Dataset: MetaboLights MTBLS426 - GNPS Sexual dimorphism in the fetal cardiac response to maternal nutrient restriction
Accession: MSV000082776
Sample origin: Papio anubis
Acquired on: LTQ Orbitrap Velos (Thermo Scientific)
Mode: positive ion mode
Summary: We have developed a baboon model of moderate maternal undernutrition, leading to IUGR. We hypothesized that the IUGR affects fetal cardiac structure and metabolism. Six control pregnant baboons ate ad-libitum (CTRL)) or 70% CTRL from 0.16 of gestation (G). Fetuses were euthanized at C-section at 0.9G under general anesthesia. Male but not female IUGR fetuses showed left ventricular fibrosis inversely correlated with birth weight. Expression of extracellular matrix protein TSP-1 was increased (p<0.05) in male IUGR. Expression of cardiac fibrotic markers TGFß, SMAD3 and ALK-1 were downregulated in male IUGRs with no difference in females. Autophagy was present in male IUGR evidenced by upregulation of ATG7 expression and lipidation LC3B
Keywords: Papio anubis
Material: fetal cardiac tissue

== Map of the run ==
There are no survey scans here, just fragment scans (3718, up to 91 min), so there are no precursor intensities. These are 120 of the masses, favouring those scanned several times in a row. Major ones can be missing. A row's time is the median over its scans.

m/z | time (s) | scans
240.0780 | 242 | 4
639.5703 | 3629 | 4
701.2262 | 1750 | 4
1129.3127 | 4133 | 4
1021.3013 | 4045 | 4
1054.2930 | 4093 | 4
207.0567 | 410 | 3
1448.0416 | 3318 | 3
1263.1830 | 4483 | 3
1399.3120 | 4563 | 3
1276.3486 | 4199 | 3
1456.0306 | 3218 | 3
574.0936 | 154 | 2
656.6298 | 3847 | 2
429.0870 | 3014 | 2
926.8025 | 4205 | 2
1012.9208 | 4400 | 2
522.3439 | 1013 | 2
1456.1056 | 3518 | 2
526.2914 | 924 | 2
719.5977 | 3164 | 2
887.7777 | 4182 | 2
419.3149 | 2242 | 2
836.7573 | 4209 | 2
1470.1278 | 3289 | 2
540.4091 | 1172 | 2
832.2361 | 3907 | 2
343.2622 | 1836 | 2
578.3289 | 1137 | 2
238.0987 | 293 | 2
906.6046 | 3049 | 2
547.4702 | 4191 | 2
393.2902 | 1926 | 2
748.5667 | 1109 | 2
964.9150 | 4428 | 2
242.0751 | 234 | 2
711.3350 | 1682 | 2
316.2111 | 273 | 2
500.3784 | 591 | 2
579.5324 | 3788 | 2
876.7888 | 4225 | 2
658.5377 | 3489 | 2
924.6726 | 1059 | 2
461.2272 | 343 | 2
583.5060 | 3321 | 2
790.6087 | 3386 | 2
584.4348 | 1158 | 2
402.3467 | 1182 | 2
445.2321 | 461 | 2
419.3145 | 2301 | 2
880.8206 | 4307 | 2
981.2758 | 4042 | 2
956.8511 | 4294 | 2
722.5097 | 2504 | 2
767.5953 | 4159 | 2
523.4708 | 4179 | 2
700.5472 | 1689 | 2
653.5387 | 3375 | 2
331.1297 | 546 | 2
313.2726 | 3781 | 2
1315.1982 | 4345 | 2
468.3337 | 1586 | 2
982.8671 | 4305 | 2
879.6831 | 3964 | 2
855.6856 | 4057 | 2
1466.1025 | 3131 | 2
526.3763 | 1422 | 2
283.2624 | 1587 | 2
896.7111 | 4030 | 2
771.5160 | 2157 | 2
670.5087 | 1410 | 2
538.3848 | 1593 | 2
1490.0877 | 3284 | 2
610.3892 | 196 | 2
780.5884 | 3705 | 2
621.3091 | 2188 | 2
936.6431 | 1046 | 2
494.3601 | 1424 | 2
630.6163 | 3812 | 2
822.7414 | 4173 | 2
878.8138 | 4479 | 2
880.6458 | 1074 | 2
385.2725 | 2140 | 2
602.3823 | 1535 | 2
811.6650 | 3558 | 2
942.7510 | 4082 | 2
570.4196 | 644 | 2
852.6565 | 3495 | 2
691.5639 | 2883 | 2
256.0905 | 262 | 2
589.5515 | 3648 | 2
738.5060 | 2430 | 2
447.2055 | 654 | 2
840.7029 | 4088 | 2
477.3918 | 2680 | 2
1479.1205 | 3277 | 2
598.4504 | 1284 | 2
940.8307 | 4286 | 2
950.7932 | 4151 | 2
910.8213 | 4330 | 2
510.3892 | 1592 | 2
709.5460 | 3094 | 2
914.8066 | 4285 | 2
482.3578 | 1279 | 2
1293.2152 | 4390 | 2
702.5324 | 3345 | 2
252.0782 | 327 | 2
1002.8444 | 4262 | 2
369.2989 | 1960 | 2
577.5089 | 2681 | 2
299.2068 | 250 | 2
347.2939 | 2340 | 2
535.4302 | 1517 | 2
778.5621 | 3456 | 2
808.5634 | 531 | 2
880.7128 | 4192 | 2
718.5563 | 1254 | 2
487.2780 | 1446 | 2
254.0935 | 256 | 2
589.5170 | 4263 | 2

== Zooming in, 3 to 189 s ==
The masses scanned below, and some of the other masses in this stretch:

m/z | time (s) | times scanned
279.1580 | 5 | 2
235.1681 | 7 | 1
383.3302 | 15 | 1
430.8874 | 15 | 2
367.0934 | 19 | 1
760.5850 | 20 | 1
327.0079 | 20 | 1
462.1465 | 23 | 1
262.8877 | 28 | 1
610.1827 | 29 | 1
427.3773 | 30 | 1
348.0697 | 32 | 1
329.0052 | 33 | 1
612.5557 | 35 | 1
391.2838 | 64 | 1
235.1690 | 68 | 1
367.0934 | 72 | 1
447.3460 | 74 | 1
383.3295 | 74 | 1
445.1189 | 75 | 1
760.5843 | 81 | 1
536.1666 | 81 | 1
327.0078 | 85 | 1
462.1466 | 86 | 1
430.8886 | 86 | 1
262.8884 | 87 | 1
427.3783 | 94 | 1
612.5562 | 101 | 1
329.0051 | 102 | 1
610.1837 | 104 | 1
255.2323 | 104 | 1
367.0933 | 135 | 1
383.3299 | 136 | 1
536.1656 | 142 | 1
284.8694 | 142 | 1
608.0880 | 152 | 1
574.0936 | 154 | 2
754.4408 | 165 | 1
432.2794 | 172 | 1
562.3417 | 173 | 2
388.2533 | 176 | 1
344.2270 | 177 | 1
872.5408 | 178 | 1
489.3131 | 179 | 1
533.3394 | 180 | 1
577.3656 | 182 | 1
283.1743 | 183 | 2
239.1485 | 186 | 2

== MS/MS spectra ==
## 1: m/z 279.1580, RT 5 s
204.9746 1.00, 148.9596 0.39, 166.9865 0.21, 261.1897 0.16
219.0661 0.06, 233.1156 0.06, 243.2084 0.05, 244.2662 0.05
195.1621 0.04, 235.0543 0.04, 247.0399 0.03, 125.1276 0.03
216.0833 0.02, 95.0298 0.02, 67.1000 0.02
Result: The ion is C16H23O4+. This scan alone may not settle the call. Some main peaks are unassigned, so the spectrum may be mixed.

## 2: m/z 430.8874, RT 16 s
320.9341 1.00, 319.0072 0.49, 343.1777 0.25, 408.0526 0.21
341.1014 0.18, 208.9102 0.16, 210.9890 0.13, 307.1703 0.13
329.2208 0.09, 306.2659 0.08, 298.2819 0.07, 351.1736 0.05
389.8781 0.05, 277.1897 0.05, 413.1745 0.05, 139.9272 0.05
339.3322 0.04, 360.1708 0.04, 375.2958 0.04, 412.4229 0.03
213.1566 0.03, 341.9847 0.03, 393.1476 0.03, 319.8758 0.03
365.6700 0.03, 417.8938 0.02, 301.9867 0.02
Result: Reads as inorganic or metal-containing ion. This scan alone may not settle the call.

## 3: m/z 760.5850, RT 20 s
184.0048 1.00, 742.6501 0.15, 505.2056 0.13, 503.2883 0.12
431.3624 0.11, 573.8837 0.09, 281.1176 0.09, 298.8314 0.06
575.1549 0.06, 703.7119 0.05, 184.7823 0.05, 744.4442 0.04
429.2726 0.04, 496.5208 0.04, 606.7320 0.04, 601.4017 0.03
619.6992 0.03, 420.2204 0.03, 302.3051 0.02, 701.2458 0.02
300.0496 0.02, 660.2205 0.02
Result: Ion formula probably C42H83NO8P+. This scan alone may not settle the call. Some main peaks are unassigned, so the spectrum may be mixed.

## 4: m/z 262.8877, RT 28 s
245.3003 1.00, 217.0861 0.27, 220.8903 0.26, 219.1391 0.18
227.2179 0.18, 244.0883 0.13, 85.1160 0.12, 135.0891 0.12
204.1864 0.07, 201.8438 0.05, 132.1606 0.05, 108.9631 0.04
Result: Reads as inorganic or metal-containing ion. This scan alone may not settle the call.

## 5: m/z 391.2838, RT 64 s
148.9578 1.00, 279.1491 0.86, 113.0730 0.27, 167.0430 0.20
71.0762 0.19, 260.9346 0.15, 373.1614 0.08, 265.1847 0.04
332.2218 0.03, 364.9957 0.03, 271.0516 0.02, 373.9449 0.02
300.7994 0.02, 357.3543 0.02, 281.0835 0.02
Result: Ion formula probably C24H39O4+. This scan alone may not settle the call. Some main peaks are unassigned, so the spectrum may be mixed.

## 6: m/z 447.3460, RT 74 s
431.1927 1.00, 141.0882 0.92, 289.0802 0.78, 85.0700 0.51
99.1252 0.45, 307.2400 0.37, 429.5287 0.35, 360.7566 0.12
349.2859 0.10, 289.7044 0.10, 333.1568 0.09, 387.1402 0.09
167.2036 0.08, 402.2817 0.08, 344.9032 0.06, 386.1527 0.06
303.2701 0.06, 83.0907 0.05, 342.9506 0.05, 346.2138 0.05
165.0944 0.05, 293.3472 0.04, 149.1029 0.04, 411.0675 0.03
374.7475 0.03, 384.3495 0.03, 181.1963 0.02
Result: Ion formula probably C28H47O4+. This scan alone may not settle the call. Some main peaks are unassigned, so the spectrum may be mixed.

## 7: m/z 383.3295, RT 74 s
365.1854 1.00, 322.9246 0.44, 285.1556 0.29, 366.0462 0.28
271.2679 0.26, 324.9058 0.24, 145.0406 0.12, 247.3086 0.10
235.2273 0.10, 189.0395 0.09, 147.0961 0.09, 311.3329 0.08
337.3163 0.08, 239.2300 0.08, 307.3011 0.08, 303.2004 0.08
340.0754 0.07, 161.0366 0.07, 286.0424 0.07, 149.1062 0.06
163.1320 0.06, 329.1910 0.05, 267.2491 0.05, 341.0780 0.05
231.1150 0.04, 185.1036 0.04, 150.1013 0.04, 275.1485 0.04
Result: Small ions: 163.1320 C8H19O3+, 149.1062 C9H13N2+. No confident formula. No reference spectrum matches.

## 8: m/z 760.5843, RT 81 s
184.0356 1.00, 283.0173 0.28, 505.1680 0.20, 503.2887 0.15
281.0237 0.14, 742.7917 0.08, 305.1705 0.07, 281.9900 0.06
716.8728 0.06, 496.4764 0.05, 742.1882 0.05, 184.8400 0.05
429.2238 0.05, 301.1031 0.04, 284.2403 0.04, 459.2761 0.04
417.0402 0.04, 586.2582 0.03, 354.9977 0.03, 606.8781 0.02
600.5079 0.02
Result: The ion is C42H83NO8P+. Class: Glycerophospholipids.
Peak assignments:
  m/z 184.0356 C4H11NO5P+
  m/z 301.1031 C10H22O8P+

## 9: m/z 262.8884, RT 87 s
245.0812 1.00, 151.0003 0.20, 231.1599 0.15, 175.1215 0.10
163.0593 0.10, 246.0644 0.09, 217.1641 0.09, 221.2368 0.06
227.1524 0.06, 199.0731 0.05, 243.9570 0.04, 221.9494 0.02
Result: Reads as inorganic or metal-containing ion. This scan alone may not settle the call.

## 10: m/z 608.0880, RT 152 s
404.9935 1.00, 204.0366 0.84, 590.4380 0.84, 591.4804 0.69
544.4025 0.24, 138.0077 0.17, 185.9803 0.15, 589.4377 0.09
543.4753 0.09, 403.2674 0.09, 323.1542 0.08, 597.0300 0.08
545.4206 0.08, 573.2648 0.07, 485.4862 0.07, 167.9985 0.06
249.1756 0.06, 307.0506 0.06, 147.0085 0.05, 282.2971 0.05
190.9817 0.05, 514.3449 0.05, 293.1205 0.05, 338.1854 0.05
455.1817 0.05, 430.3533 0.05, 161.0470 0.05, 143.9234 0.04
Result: Ion formula probably C17H28N3O17P2+.
Peak assignments:
  m/z 185.9803 C2H5NO7P+

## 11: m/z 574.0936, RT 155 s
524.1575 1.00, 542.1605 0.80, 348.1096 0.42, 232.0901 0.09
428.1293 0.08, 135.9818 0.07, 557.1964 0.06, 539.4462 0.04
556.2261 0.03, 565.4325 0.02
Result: The ion is C16H26N5O14P2+. This scan alone may not settle the call. Some main peaks are unassigned, so the spectrum may be mixed.

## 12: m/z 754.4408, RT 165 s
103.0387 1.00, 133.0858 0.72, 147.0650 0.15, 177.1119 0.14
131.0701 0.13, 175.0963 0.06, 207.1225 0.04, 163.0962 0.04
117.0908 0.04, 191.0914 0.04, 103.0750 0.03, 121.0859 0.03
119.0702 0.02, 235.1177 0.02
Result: C32H68NO18+; most likely C32H64O18 as [M+NH4]+. No structure assigned.
Peak assignments:
  m/z 103.0387 C4H7O3+
  m/z 131.0701 C6H11O3+
  m/z 133.0858 C6H13O3+
  m/z 147.0650 C6H11O4+
  m/z 163.0962 C7H15O4+
  m/z 175.0963 C8H15O4+
  m/z 177.1119 C8H17O4+
  m/z 207.1225 C9H19O5+

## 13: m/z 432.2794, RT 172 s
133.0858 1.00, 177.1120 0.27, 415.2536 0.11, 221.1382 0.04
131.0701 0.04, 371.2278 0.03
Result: Tentatively Nonaethylene glycol, OCCOCCOCCOCCOCCOCCOCCOCCOCCO (C18H38O10, [M+NH4]+).
Peak assignments:
  m/z 133.0858 C6H13O3+
  m/z 177.1120 C8H17O4+
  m/z 221.1382 C10H21O5+
  m/z 415.2536 C18H39O10+ (NH3 lost)
Ranked candidates for C18H38O10 [M+NH4]+:
  Nonaethylene glycol, OCCOCCOCCOCCOCCOCCOCCOCCOCCO: 0.69
  not listed: 0.31

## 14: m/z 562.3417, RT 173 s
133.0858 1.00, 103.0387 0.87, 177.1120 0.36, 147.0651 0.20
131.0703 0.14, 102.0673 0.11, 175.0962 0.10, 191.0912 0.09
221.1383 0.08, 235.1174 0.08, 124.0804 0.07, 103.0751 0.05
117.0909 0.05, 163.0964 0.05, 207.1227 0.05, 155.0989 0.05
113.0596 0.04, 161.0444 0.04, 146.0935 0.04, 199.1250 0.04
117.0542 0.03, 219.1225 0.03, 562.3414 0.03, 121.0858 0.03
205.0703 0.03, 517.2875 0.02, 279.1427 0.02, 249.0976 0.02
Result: C24H52NO13+; most likely C24H48O13 as [M+NH4]+. No structure assigned.
Peak assignments:
  m/z 103.0387 C4H7O3+
  m/z 103.0751 C5H11O2+
  m/z 113.0596 C6H9O2+
  m/z 117.0909 C6H13O2+
  m/z 131.0703 C6H11O3+
  m/z 133.0858 C6H13O3+
  m/z 147.0651 C6H11O4+
  m/z 161.0444 C6H9O5+
  m/z 163.0964 C7H15O4+
  m/z 175.0962 C8H15O4+
  m/z 177.1120 C8H17O4+
  m/z 191.0912 C8H15O5+
  m/z 207.1227 C9H19O5+
  m/z 221.1383 C10H21O5+
  m/z 235.1174 C10H19O6+
  m/z 562.3414 C24H52NO13+ (precursor)

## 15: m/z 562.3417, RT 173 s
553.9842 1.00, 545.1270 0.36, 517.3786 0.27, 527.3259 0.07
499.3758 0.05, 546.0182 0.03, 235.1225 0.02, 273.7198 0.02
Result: The ion is C24H52NO13+. This scan alone may not settle the call. Some main peaks are unassigned, so the spectrum may be mixed.

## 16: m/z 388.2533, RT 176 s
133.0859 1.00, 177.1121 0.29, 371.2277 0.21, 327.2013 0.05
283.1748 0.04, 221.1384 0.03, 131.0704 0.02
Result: Tentatively Octaethylene glycol, OCCOCCOCCOCCOCCOCCOCCOCCO (C16H34O9, [M+NH4]+).
Peak assignments:
  m/z 133.0859 C6H13O3+
  m/z 177.1121 C8H17O4+
  m/z 327.2013 C14H31O8+ (C2H7NO lost)
  m/z 371.2277 C16H35O9+ (NH3 lost)
Ranked candidates for C16H34O9 [M+NH4]+:
  Octaethylene glycol, OCCOCCOCCOCCOCCOCCOCCOCCO: 0.69
  not listed: 0.31

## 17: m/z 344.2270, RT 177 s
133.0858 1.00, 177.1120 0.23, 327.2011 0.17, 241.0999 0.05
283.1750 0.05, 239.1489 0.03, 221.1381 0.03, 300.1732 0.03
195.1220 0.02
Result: C14H30O8, seen as [M+NH4]+; assigned to heptaethylene glycol, OCCOCCOCCOCCOCCOCCOCCO.
Peak assignments:
  m/z 133.0858 C6H13O3+ from *CCOCCOCCO
  m/z 177.1120 C8H17O4+ from *CCOCCOCCOCCO
  m/z 283.1750 C12H27O7+ from *OCCOCCOCCOCCOCCOCCO
  m/z 327.2011 C14H31O8+ (NH3 lost)
Ranked candidates for C14H30O8 [M+NH4]+:
  heptaethylene glycol, OCCOCCOCCOCCOCCOCCOCCO: 0.99
  not listed: 0.01

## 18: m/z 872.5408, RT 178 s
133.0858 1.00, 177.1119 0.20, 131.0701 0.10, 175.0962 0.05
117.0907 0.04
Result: C38H82NO20+; most likely C38H78O20 as [M+NH4]+. No structure assigned.
Peak assignments:
  m/z 131.0701 C6H11O3+
  m/z 133.0858 C6H13O3+
  m/z 175.0962 C8H15O4+
  m/z 177.1119 C8H17O4+
Ranked candidates for C38H78O20 [M+NH4]+:
  OCCOCCOCCOCCOCCOCCOCCOCCOCCOCCOCCOCCOCCOCCOCCOCCOCCOCCOCCO: 0.47
  not listed: 0.53

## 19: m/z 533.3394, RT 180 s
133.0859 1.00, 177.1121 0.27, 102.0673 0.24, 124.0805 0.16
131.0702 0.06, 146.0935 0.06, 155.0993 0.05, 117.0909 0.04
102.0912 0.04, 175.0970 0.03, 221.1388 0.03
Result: Small ions: 133.0859 C6H13O3+, 131.0702 C6H11O3+. Commonly read as 133.0859 (polyethylene glycol unit), though other structures fit. No confident formula. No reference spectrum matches.

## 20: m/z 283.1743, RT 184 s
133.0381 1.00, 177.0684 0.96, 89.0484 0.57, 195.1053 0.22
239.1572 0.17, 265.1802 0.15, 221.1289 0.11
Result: The ion is C12H27O7+. This scan alone may not settle the call. Some main peaks are unassigned, so the spectrum may be mixed.

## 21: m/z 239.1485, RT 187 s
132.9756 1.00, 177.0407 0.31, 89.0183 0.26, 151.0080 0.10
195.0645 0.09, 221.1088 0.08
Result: The ion is C10H23O6+. This scan alone may not settle the call. Some main peaks are unassigned, so the spectrum may be mixed.

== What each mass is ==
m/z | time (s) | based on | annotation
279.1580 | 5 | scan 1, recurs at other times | probably C16H23O4+ (the spectrum may be mixed) (perhaps background, or a peak's tail)
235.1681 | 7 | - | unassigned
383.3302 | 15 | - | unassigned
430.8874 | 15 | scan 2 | probably an inorganic or metal-containing ion
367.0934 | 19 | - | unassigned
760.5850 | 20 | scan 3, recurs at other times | tentatively C42H83NO8P+ (the spectrum may be mixed) (perhaps background, or a peak's tail)
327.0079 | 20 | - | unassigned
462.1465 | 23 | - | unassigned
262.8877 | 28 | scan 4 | probably an inorganic or metal-containing ion
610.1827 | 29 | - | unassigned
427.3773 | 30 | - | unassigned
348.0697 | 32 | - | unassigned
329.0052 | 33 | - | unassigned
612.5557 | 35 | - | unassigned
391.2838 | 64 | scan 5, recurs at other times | tentatively C24H39O4+ (the spectrum may be mixed) (perhaps background, or a peak's tail)
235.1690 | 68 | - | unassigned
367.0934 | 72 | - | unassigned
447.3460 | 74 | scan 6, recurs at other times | tentatively C28H47O4+ (the spectrum may be mixed) (perhaps background, or a peak's tail)
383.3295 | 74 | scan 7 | unassigned
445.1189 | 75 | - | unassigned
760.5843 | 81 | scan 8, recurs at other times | C42H83NO8P+ (perhaps background, or a peak's tail)
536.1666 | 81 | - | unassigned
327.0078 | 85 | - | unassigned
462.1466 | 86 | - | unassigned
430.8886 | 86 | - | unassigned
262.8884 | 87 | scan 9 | probably an inorganic or metal-containing ion
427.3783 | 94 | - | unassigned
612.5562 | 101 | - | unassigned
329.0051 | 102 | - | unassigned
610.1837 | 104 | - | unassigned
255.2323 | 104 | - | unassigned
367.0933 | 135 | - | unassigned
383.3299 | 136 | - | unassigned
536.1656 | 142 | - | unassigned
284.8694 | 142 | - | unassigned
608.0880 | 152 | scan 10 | tentatively C17H28N3O17P2+
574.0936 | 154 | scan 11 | probably C16H26N5O14P2+ (the spectrum may be mixed)
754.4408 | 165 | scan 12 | probably C32H64O18 [M+NH4]+
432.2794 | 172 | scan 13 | tentatively Nonaethylene glycol, C18H38O10 [M+NH4]+, usually a lab contaminant
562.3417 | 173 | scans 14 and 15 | probably C24H48O13 [M+NH4]+
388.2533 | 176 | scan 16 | tentatively Octaethylene glycol, C16H34O9 [M+NH4]+, usually a lab contaminant
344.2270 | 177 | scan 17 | heptaethylene glycol, C14H30O8 [M+NH4]+, usually a lab contaminant
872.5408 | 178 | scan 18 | probably C38H78O20 [M+NH4]+
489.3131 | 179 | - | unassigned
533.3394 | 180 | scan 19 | unassigned
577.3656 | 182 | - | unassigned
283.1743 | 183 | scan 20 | probably C12H27O7+ (the spectrum may be mixed)
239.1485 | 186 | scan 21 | probably C10H23O6+ (the spectrum may be mixed)